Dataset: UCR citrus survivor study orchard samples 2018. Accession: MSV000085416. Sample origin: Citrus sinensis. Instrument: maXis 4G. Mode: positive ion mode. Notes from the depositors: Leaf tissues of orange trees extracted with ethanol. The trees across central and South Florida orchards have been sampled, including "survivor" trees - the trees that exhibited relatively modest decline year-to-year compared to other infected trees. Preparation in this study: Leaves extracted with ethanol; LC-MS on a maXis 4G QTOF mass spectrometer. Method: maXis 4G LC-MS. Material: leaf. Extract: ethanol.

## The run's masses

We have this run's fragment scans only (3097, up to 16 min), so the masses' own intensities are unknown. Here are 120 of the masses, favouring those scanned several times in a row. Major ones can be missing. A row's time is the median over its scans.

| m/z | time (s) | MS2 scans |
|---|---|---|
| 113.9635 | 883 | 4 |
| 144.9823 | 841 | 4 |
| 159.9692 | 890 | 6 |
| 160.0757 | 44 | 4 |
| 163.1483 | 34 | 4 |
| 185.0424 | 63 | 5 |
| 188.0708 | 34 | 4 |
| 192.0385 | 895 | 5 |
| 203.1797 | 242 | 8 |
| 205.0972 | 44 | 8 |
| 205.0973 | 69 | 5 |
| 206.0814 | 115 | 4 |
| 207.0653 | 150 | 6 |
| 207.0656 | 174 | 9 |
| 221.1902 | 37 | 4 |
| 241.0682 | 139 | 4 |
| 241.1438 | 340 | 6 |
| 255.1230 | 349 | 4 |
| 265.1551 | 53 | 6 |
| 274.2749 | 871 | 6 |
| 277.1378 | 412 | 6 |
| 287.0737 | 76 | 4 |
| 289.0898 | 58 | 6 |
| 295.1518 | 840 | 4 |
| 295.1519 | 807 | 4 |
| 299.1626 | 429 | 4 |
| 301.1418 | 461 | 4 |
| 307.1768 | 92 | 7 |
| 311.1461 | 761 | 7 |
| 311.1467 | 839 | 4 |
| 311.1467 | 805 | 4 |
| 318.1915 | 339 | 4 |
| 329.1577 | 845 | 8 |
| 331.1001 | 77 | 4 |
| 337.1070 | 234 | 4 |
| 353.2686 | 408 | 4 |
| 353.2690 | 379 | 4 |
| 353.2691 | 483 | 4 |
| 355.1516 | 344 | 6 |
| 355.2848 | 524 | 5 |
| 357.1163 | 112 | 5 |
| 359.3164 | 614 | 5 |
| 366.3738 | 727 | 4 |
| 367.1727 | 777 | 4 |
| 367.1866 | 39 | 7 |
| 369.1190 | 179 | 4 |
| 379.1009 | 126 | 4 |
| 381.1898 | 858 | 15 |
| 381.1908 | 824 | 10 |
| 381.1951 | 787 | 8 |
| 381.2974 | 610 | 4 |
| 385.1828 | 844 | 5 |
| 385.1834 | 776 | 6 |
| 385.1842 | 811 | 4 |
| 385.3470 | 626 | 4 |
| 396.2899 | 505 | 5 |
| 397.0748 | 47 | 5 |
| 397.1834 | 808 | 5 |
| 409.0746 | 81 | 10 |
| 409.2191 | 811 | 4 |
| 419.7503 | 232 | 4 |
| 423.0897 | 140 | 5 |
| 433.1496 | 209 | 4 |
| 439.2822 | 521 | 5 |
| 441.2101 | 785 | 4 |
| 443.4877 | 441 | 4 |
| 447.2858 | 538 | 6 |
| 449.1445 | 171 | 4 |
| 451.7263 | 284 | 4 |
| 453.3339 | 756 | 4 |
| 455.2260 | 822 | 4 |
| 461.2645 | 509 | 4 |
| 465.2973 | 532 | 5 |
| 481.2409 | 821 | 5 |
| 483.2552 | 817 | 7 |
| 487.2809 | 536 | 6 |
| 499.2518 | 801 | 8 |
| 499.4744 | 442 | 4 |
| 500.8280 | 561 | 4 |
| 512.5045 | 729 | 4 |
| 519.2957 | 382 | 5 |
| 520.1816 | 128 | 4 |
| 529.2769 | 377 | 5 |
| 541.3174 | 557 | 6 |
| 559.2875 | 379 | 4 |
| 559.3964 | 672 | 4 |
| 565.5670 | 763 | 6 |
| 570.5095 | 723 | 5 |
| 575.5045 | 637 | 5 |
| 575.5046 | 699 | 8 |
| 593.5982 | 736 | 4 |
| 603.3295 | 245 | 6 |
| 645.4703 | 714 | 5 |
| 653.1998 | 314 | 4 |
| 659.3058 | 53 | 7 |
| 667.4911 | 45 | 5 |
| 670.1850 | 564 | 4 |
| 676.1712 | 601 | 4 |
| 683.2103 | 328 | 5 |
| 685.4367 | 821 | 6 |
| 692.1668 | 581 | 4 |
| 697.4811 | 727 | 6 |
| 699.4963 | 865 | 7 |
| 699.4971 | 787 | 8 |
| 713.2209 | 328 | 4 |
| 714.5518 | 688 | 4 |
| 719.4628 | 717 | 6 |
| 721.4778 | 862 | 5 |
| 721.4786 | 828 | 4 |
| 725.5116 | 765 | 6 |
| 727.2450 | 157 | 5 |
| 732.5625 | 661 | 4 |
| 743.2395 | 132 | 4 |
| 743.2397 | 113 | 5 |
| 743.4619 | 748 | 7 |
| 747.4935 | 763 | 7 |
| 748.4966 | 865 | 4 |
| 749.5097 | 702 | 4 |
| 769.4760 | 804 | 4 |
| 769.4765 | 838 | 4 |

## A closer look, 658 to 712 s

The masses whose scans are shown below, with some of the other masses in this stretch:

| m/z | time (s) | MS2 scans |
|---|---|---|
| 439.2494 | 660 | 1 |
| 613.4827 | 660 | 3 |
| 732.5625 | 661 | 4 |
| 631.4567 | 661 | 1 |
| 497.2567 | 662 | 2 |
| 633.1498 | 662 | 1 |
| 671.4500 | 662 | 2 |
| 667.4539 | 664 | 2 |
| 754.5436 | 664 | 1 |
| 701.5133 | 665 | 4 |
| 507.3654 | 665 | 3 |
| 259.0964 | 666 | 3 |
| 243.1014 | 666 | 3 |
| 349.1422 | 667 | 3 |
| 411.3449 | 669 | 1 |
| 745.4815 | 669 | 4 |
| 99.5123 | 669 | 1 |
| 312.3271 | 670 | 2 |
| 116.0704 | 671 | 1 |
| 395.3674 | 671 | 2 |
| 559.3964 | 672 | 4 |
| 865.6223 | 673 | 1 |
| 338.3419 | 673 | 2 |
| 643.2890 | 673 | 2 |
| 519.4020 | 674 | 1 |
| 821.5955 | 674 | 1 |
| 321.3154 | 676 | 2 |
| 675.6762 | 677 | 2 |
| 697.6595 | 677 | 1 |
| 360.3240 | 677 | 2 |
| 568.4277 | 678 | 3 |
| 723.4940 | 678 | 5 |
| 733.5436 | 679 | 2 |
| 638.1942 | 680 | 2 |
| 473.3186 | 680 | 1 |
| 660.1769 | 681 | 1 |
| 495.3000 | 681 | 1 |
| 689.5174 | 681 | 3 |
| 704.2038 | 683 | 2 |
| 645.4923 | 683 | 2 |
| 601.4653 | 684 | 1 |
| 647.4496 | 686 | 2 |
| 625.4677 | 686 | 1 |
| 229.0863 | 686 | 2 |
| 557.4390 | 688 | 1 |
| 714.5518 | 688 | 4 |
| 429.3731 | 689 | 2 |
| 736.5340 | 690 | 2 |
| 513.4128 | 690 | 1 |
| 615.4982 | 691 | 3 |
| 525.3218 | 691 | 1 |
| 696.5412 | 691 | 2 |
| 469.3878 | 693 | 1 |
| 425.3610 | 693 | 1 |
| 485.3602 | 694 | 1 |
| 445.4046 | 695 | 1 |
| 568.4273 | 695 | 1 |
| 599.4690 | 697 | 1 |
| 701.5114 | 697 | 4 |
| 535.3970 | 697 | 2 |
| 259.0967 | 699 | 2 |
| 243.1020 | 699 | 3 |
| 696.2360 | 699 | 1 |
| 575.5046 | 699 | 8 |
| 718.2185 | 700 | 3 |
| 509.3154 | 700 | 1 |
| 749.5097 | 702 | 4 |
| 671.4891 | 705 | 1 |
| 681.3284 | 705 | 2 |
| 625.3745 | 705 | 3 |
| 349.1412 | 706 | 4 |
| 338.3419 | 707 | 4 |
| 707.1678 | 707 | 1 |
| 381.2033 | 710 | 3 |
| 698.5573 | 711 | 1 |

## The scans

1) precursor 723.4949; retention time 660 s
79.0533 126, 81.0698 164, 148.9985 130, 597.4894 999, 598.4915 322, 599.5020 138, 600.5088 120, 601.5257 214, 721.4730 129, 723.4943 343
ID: Likely formula C41H71O8P ([M+H]+, ion C41H72O8P+). Confidence 0.75.
Assigned peaks: 723.4943 precursor; 600.5088 C39H68O4+•; 599.5020 C39H67O4+; 597.4894 C39H65O4+; 81.0698 C6H9+; 79.0533 C6H7+
Chance of each structure for C41H71O8P [M+H]+: CCC=CCC=CCC=CCCCCCCCC(=O)OC(COC(=O)CCCCCCCC=CCC=CCCCCC)COP(=O)(O)OCC (0.08); CCC=CCC=CCC=CCC=CCCCCCCCCC(=O)OC(COC(=O)CCCCCCCC=CCCCC)COP(=O)(O)OCC (0.08); CCC=CCC=CCC=CCCCCCCCCCC(=O)OC(COC(=O)CCCCCCCC=CCC=CCCC)COP(=O)(O)OCC (0.07); CCC=CCC=CCC=CCCCCCC(=O)OC(COC(=O)CCCCCCCCCC=CCC=CCCCCC)COP(=O)(O)OCC (0.07); CCC=CCC=CCC=CCC=CCCCCCCC(=O)OC(COC(=O)CCCCCCCC=CCCCCCC)COP(=O)(O)OCC (0.07); not listed (0.63)

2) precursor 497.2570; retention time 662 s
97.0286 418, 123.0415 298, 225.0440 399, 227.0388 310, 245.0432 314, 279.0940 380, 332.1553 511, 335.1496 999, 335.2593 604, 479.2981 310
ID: Fragments with one fitting formula: 97.0286 C5H5O2+. Formula: undetermined. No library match.

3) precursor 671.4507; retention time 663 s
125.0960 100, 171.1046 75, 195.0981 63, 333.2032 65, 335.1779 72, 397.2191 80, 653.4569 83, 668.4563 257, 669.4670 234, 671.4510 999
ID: Tentative composition C38H64NaO8+. This scan alone may not settle the call.

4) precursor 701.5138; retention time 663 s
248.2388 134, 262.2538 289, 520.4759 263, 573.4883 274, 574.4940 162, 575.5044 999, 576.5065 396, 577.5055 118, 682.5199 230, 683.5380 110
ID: [M+H]+ of C39H73O8P; a weak lead is 1-palmitoyl-2-linoleoyl-glycero-3-phosphoethanol, CCCCCC=CCC=CCCCCCCCC(=O)OC(COC(=O)CCCCCCCCCCCCCCC)COP(=O)(O)OCC or something close to it. Confidence 0.67. Class: Glycerophospholipids.
Assigned peaks: 575.5044 C37H67O4+; 574.4940 C37H66O4+•; 573.4883 C37H65O4+
Chance of each structure for C39H73O8P [M+H]+: 1-palmitoyl-2-linoleoyl-glycero-3-phosphoethanol, CCCCCC=CCC=CCCCCCCCC(=O)OC(COC(=O)CCCCCCCCCCCCCCC)COP(=O)(O)OCC (0.41); CCCCCC=CCC=CCCCCCCCC(=O)OCC(COP(=O)(O)OCC)OC(=O)CCCCCCCCCCCCCCC (0.05); not listed (0.54)

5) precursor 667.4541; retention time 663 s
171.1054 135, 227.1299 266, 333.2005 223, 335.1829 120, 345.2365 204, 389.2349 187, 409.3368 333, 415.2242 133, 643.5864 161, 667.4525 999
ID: Formula: undetermined. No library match.

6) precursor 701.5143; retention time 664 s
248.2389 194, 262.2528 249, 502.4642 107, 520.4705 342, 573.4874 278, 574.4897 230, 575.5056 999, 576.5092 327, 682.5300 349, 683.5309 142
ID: [M+H]+ of C39H73O8P; a weak lead is 1-palmitoyl-2-linoleoyl-glycero-3-phosphoethanol, CCCCCC=CCC=CCCCCCCCC(=O)OC(COC(=O)CCCCCCCCCCCCCCC)COP(=O)(O)OCC or something close to it. This scan alone may not settle the call. Confidence 0.63.
Assigned peaks: 575.5056 C37H67O4+; 573.4874 C37H65O4+
Chance of each structure for C39H73O8P [M+H]+: 1-palmitoyl-2-linoleoyl-glycero-3-phosphoethanol, CCCCCC=CCC=CCCCCCCCC(=O)OC(COC(=O)CCCCCCCCCCCCCCC)COP(=O)(O)OCC (0.23); CCCCCC=CCC=CCCCCCCCC(=O)OCC(COP(=O)(O)OCC)OC(=O)CCCCCCCCCCCCCCC (0.04); CCCCCCCC=CCCCCCCCC(=O)OCC(COP(=O)(O)OCC)OC(=O)CCCCCCCC=CCCCCCCC (0.03); CCCCCC=CCCCCCCCC(=O)OCC(COP(=O)(O)OCC)OC(=O)CCCCCCCC=CCCCCCCCCC (0.03); CCCCC=CCCCCCCCC(=O)OCC(COP(=O)(O)OCC)OC(=O)CCCCCCCCCC=CCCCCCCCC (0.03); not listed (0.64)

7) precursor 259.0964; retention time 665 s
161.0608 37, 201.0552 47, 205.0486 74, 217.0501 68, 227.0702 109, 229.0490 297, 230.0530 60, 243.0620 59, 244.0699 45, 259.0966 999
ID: Losses from the precursor: CH4O to 227.0702, C3H6 to 217.0501. Formula candidates: C15H15O4+, score 0.95. Top candidate: [M+H]+ of C15H14O4. If C15H15O4+: assigned product ions: 229.0490 C13H9O4+, 227.0702 C14H11O3+, 217.0501 C12H9O4+, 205.0486 C11H9O4+, 201.0552 C12H9O3+. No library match.

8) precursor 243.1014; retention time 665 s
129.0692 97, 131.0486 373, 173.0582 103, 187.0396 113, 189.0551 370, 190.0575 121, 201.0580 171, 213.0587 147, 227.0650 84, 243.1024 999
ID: Composition C15H15O3+; not identified further. This scan alone may not settle the call.

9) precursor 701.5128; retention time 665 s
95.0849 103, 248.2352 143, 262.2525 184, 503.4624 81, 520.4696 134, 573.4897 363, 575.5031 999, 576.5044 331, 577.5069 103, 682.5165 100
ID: Likely 1-palmitoyl-2-linoleoyl-glycero-3-phosphoethanol, CCCCCC=CCC=CCCCCCCCC(=O)OC(COC(=O)CCCCCCCCCCCCCCC)COP(=O)(O)OCC or a close isomer (C39H73O8P, [M+H]+). Confidence 0.75. Class: Glycerophospholipids.
Assigned peaks: 575.5031 C37H67O4+; 573.4897 C37H65O4+; 503.4624 C37H59+; 95.0849 C7H11+
Chance of each structure for C39H73O8P [M+H]+: 1-palmitoyl-2-linoleoyl-glycero-3-phosphoethanol, CCCCCC=CCC=CCCCCCCCC(=O)OC(COC(=O)CCCCCCCCCCCCCCC)COP(=O)(O)OCC (0.08); CCCCCCCC=CCCCCCCCC(=O)OCC(COP(=O)(O)OCC)OC(=O)CCCCCCCC=CCCCCCCC (0.07); CCCCCC=CCCCCCCCC(=O)OCC(COP(=O)(O)OCC)OC(=O)CCCCCCCC=CCCCCCCCCC (0.05); CCCCC=CCCCCCCCC(=O)OCC(COP(=O)(O)OCC)OC(=O)CCCCCCCCCC=CCCCCCCCC (0.05); not listed (0.75)

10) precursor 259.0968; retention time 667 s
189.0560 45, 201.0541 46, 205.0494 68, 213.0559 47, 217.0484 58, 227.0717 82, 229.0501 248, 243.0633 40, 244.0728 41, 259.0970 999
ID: Composition C15H15O4+; not identified further. This scan alone may not settle the call. Confidence 0.98.
Assigned peaks: 259.0970 precursor; 244.0728 C14H12O4+•; 229.0501 C13H9O4+ loss of C2H6; 205.0494 C11H9O4+ loss of C4H6; 201.0541 C12H9O3+ loss of C3H6O

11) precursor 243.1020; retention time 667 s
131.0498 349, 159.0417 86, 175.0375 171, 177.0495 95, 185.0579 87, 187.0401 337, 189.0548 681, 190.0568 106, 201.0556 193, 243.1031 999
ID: Losses from the precursor: C3H6 to 201.0556, C4H8 to 187.0401. Formula: undetermined. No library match.

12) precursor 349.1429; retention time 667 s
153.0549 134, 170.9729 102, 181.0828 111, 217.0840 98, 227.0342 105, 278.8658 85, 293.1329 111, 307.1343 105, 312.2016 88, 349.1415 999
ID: Tentative composition C20H22NaO4+. This ion alone may not settle the call.

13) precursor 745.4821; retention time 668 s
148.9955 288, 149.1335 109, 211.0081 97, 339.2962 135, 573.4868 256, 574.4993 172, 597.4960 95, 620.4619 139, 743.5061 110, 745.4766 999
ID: Tentative composition C41H71NaO8P+. This ion alone may not settle the call.

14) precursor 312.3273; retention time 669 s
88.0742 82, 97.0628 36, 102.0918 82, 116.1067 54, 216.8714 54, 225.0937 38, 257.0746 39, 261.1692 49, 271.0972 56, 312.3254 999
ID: Tentative composition C20H42NO+. This scan alone may not settle the call.

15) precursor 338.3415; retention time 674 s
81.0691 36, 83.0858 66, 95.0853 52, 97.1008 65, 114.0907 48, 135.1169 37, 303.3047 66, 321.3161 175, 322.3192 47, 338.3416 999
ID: Composition C22H44NO+; not identified further. Confidence 1.00. Class: Fatty Acyls.
Assigned peaks: 338.3416 precursor; 321.3161 C22H41O+ loss of NH3; 303.3047 C22H39+ loss of H2O + NH3; 135.1169 C10H15+; 114.0907 C6H12NO+; 97.1008 C7H13+; 95.0853 C7H11+; 83.0858 C6H11+; 81.0691 C6H9+

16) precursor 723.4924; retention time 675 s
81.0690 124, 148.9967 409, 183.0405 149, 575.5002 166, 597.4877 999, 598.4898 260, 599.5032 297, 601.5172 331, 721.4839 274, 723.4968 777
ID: [M+Na]+ of C39H73O8P; a weak lead is 1-palmitoyl-2-linoleoyl-glycero-3-phosphoethanol, CCCCCC=CCC=CCCCCCCCC(=O)OC(COC(=O)CCCCCCCCCCCCCCC)COP(=O)(O)OCC or something close to it. Confidence 0.58.
Assigned peaks: 723.4968 precursor; 601.5172 C37H70NaO4+; 599.5032 C37H68NaO4+; 575.5002 C35H68NaO4+; 148.9967 C2H7NaO4P+; 81.0690 C6H9+
Chance of each structure for C39H73O8P [M+Na]+: 1-palmitoyl-2-linoleoyl-glycero-3-phosphoethanol, CCCCCC=CCC=CCCCCCCCC(=O)OC(COC(=O)CCCCCCCCCCCCCCC)COP(=O)(O)OCC (0.18); CCCCCC=CCC=CCCCCCCCC(=O)OC(COC(=O)C(C)CCCCCCCCCCCCC)COP(=O)(O)OCC (0.05); CCCCC=CCC=CCCCCCCCC(=O)OC(COC(=O)CCCCCCCCCCCCCCCC)COP(=O)(O)OCC (0.03); not listed (0.74)

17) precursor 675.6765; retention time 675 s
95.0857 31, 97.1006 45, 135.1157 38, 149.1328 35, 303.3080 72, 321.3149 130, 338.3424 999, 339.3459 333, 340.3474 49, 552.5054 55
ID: Composition C44H87N2O2+; not identified further. Confidence 0.99. Class: Fatty Acyls.
Assigned peaks: 338.3424 C22H44NO+; 321.3149 C22H41O+; 97.1006 C7H13+

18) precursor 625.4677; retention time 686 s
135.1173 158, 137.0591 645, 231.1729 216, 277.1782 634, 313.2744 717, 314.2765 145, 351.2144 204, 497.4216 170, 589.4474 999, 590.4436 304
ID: Tentative composition C36H65O8+. Confidence 0.88.
Assigned peaks: 589.4474 C36H61O6+ loss of 2 H2O; 497.4216 C30H57O5+; 313.2744 C19H37O3+; 137.0591 C8H9O2+; 135.1173 C10H15+

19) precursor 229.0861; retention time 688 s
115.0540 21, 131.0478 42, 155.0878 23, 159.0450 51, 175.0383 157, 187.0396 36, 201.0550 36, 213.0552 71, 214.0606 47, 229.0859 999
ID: Likely formula C14H12O3 ([M+H]+, ion C14H13O3+). Confidence 0.97.
Assigned peaks: 229.0859 precursor; 213.0552 C13H9O3+ loss of CH4; 201.0550 C12H9O3+ loss of C2H4; 187.0396 C11H7O3+ loss of C3H6; 175.0383 C10H7O3+ loss of C4H6; 159.0450 C10H7O2+ loss of C4H6O; 115.0540 C9H7+
Chance of each structure for C14H12O3 [M+H]+: Seselin, CC1(C)C=Cc2c(ccc3ccc(=O)oc23)O1 (0.19); Xanthyletin, CC1(C)C=Cc2cc3ccc(=O)oc3cc2O1 (0.11); not listed (0.70)

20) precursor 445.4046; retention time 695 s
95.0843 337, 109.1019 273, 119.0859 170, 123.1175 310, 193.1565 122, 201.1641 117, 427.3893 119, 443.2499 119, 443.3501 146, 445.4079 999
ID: Fragments with one fitting formula: 123.1175 C9H15+, 119.0859 C9H11+, 109.1019 C8H13+. Formula: undetermined. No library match.

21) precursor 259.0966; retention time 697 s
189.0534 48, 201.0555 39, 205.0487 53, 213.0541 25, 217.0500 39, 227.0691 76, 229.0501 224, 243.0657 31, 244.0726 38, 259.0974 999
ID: Likely formula C15H14O4 ([M+H]+, ion C15H15O4+). Confidence 0.90. Class: Coumarins and derivatives.
Assigned peaks: 259.0974 precursor; 244.0726 C14H12O4+•; 243.0657 C14H11O4+ loss of CH4; 229.0501 C13H9O4+ loss of C2H6; 217.0500 C12H9O4+ loss of C3H6; 213.0541 C13H9O3+ loss of C2H6O; 205.0487 C11H9O4+ loss of C4H6; 201.0555 C12H9O3+ loss of C3H6O
Chance of each structure for C15H14O4 [M+H]+: Xanthoxyletin, COc1c2c(cc3oc(=O)ccc13)OC(C)(C)C=C2 (0.24); 5-Methoxyseselin, COc1cc2c(c3oc(=O)ccc13)C=CC(C)(C)O2 (0.07); not listed (0.69)

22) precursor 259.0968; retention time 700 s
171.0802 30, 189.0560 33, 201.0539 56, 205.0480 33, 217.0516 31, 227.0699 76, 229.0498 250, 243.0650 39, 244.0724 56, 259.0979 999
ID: Composition C15H15O4+; not identified further. Confidence 1.00. Class: Coumarins and derivatives.
Assigned peaks: 259.0979 precursor; 244.0724 C14H12O4+•; 243.0650 C14H11O4+ loss of CH4; 229.0498 C13H9O4+ loss of C2H6; 227.0699 C14H11O3+ loss of CH4O; 201.0539 C12H9O3+ loss of C3H6O; 171.0802 C12H11O+ loss of C3H4O3

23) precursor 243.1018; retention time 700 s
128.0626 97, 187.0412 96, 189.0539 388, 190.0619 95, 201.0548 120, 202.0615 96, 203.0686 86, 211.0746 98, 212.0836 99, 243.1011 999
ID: Composition C15H15O3+; not identified further. Confidence 1.00.
Assigned peaks: 243.1011 precursor; 212.0836 C14H12O2+•; 211.0746 C14H11O2+ loss of CH4O; 202.0615 C12H10O3+•; 201.0548 C12H9O3+ loss of C3H6; 190.0619 C11H10O3+•; 189.0539 C11H9O3+ loss of C4H6; 128.0626 C10H8+•

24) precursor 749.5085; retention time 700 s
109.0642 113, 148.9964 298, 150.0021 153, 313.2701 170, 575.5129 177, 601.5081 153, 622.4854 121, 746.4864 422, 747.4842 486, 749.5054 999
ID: Tentative composition C41H75NaO8P+. This ion alone may not settle the call.

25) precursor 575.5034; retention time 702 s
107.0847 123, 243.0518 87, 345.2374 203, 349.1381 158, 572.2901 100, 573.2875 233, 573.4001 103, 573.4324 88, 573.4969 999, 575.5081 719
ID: Formula: undetermined. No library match.

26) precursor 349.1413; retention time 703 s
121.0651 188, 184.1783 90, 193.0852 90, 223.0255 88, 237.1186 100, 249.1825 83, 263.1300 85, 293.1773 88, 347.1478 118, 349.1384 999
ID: Fragments with one fitting formula: 121.0651 C8H9O+. Formula: undetermined. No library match.

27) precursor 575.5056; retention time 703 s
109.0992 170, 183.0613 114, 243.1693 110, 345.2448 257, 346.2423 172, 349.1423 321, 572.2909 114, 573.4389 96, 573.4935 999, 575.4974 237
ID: Formula: undetermined. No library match.

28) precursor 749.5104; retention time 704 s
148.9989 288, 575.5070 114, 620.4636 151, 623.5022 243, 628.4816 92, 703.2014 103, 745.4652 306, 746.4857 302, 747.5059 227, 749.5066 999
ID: Tentative composition C41H75NaO8P+. This ion alone may not settle the call.

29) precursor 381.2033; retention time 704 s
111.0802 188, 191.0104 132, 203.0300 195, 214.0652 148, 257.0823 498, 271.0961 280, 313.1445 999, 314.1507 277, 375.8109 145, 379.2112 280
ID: Tentative composition C22H30NaO4+. This scan alone may not settle the call.

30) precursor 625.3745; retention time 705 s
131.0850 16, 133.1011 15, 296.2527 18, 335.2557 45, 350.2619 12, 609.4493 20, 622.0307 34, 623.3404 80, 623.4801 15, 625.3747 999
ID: Fragments with one fitting formula: 133.1011 C10H13+, 131.0850 C10H11+. Formula: undetermined. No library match.

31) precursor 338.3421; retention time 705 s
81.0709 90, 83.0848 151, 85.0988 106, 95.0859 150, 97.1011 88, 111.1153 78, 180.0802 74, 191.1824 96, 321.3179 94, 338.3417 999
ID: Composition C22H44NO+; not identified further.

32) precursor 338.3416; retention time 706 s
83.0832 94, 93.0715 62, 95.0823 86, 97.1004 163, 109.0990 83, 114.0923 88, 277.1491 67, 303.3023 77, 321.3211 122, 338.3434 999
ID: Composition C22H44NO+; not identified further.

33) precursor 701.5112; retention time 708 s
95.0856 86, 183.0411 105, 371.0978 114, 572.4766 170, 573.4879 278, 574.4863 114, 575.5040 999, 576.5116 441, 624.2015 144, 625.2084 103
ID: Likely 1-palmitoyl-2-linoleoyl-glycero-3-phosphoethanol, CCCCCC=CCC=CCCCCCCCC(=O)OC(COC(=O)CCCCCCCCCCCCCCC)COP(=O)(O)OCC or a close isomer (C39H73O8P, [M+H]+). Confidence 0.75.
Assigned peaks: 576.5116 C37H68O4+•; 575.5040 C37H67O4+; 573.4879 C37H65O4+; 183.0411 C5H12O5P+; 95.0856 C7H11+
Chance of each structure for C39H73O8P [M+H]+: 1-palmitoyl-2-linoleoyl-glycero-3-phosphoethanol, CCCCCC=CCC=CCCCCCCCC(=O)OC(COC(=O)CCCCCCCCCCCCCCC)COP(=O)(O)OCC (0.22); CCCCCC=CCC=CCCCCCCCC(=O)OCC(COP(=O)(O)OCC)OC(=O)CCCCCCCCCCCCCCC (0.06); CCCCC=CCC=CCCCCCCCC(=O)OC(COC(=O)CCCCCCCCCCCCCCCC)COP(=O)(O)OCC (0.05); CCCCCC=CCC=CCCCCCCCCCCCC(=O)OC(COC(=O)CCCCCCCCCCC)COP(=O)(O)OCC (0.04); CCCCCCC=CCC=CCCCCCCCC(=O)OC(COC(=O)CCCCCCCCCCCCCC)COP(=O)(O)OCC (0.03); not listed (0.60)

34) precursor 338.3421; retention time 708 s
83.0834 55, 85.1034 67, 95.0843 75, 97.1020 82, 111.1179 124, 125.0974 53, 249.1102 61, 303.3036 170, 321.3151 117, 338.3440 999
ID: Losses from the precursor: NH3 to 321.3151. Formula: undetermined. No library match.

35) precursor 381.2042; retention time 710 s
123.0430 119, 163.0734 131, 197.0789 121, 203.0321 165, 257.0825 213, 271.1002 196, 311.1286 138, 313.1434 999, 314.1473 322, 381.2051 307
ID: Tentative composition C22H30NaO4+.

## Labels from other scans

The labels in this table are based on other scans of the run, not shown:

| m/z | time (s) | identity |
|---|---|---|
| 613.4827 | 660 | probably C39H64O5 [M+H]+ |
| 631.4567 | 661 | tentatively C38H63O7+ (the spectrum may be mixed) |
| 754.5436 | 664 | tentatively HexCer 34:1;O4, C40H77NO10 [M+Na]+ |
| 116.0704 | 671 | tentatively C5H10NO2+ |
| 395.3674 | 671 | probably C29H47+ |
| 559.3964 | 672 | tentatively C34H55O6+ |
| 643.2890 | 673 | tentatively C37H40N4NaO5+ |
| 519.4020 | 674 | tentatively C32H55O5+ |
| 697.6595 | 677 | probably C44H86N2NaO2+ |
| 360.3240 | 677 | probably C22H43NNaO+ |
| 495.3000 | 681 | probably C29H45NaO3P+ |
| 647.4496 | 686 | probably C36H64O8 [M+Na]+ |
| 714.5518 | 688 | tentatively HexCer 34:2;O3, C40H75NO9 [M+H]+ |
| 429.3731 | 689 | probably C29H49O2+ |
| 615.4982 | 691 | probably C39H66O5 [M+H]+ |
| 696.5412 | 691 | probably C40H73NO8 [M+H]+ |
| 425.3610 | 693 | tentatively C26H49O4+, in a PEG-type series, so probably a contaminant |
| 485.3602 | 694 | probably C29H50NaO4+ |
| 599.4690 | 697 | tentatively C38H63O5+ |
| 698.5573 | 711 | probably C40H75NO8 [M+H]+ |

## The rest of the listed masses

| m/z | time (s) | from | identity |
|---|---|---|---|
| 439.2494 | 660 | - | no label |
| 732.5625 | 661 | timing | probably [M+H]+ of the molecule that gives 754.5436 (tentatively HexCer 34:1;O4) |
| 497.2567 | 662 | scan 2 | no label |
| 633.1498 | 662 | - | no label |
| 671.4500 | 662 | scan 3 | tentatively C38H64NaO8+ |
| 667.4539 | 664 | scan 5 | no label |
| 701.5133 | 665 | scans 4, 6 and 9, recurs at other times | likely 1-palmitoyl-2-linoleoyl-glycero-3-phosphoethanol or an isomer, C39H73O8P [M+H]+ (perhaps background, or a peak's tail) |
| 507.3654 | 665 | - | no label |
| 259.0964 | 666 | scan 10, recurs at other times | probably C15H15O4+ (perhaps background, or a peak's tail) |
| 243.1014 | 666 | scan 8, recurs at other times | probably C15H15O3+ (perhaps background, or a peak's tail) |
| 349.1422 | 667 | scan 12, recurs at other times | tentatively C20H22NaO4+ (perhaps background, or a peak's tail) |
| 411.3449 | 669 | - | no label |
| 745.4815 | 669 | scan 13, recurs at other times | tentatively C41H71NaO8P+ (perhaps background, or a peak's tail) |
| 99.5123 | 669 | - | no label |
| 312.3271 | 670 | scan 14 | tentatively C20H42NO+ |
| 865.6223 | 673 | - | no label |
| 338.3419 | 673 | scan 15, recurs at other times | C22H44NO+ (perhaps background, or a peak's tail) |
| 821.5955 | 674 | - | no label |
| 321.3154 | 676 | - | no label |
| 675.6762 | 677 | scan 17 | C44H87N2O2+ |
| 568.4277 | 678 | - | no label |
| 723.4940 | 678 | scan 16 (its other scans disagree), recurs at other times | tentatively 1-palmitoyl-2-linoleoyl-glycero-3-phosphoethanol or an isomer, C39H73O8P [M+Na]+ (perhaps background, or a peak's tail) |
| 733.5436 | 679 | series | probably a PEG-type polymer or detergent, in a series with steps of C2H4O |
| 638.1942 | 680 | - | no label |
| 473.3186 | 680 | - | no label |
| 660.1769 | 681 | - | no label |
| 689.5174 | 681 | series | probably a PEG-type polymer or detergent, in a series with steps of C2H4O |
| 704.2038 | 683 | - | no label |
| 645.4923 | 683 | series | probably a PEG-type polymer or detergent, in a series with steps of C2H4O |
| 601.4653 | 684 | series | probably a PEG-type polymer or detergent, in a series with steps of C2H4O |
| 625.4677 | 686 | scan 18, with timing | probably [M+H]+ of the molecule that gives 647.4496 (C36H64O8) |
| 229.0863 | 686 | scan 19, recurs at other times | probably C14H12O3 [M+H]+ (perhaps background, or a peak's tail) |
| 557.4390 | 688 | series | probably a PEG-type polymer or detergent, in a series with steps of C2H4O |
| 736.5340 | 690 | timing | probably [M+Na]+ of the molecule that gives 714.5518 (tentatively HexCer 34:2;O3) |
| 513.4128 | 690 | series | probably a PEG-type polymer or detergent, in a series with steps of C2H4O |
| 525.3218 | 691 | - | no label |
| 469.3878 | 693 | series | probably a PEG-type polymer or detergent, in a series with steps of C2H4O |
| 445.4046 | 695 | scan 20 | no label |
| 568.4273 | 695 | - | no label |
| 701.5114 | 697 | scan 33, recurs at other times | likely 1-palmitoyl-2-linoleoyl-glycero-3-phosphoethanol or an isomer, C39H73O8P [M+H]+ (perhaps background, or a peak's tail) |
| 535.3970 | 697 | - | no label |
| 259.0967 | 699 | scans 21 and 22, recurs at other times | probably C15H14O4 [M+H]+ (perhaps background, or a peak's tail) |
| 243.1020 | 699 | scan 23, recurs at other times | C15H15O3+ (perhaps background, or a peak's tail) |
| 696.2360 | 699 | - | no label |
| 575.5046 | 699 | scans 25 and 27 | no label |
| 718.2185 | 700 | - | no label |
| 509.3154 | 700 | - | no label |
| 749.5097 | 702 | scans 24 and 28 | tentatively C41H75NaO8P+ |
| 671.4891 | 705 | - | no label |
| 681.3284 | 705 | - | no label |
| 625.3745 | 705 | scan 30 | no label |
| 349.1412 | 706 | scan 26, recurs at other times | no label (perhaps background, or a peak's tail) |
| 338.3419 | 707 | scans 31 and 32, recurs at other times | probably C22H44NO+ (perhaps background, or a peak's tail) |
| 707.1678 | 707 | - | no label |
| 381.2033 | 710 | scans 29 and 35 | tentatively C22H30NaO4+ |

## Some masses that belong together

- At 664 s, 2 masses probably come from one molecule, tentatively HexCer 34:1;O4 (C40H77NO10): 754.5436 [M+Na]+ and 732.5625 [M+H]+.
- At 686 s, 2 masses probably come from one molecule, C36H64O8: 647.4496 [M+Na]+ and 625.4677 [M+H]+.
- At 688 s, 2 masses probably come from one molecule, tentatively HexCer 34:2;O3 (C40H75NO9): 714.5518 [M+H]+ and 736.5340 [M+Na]+.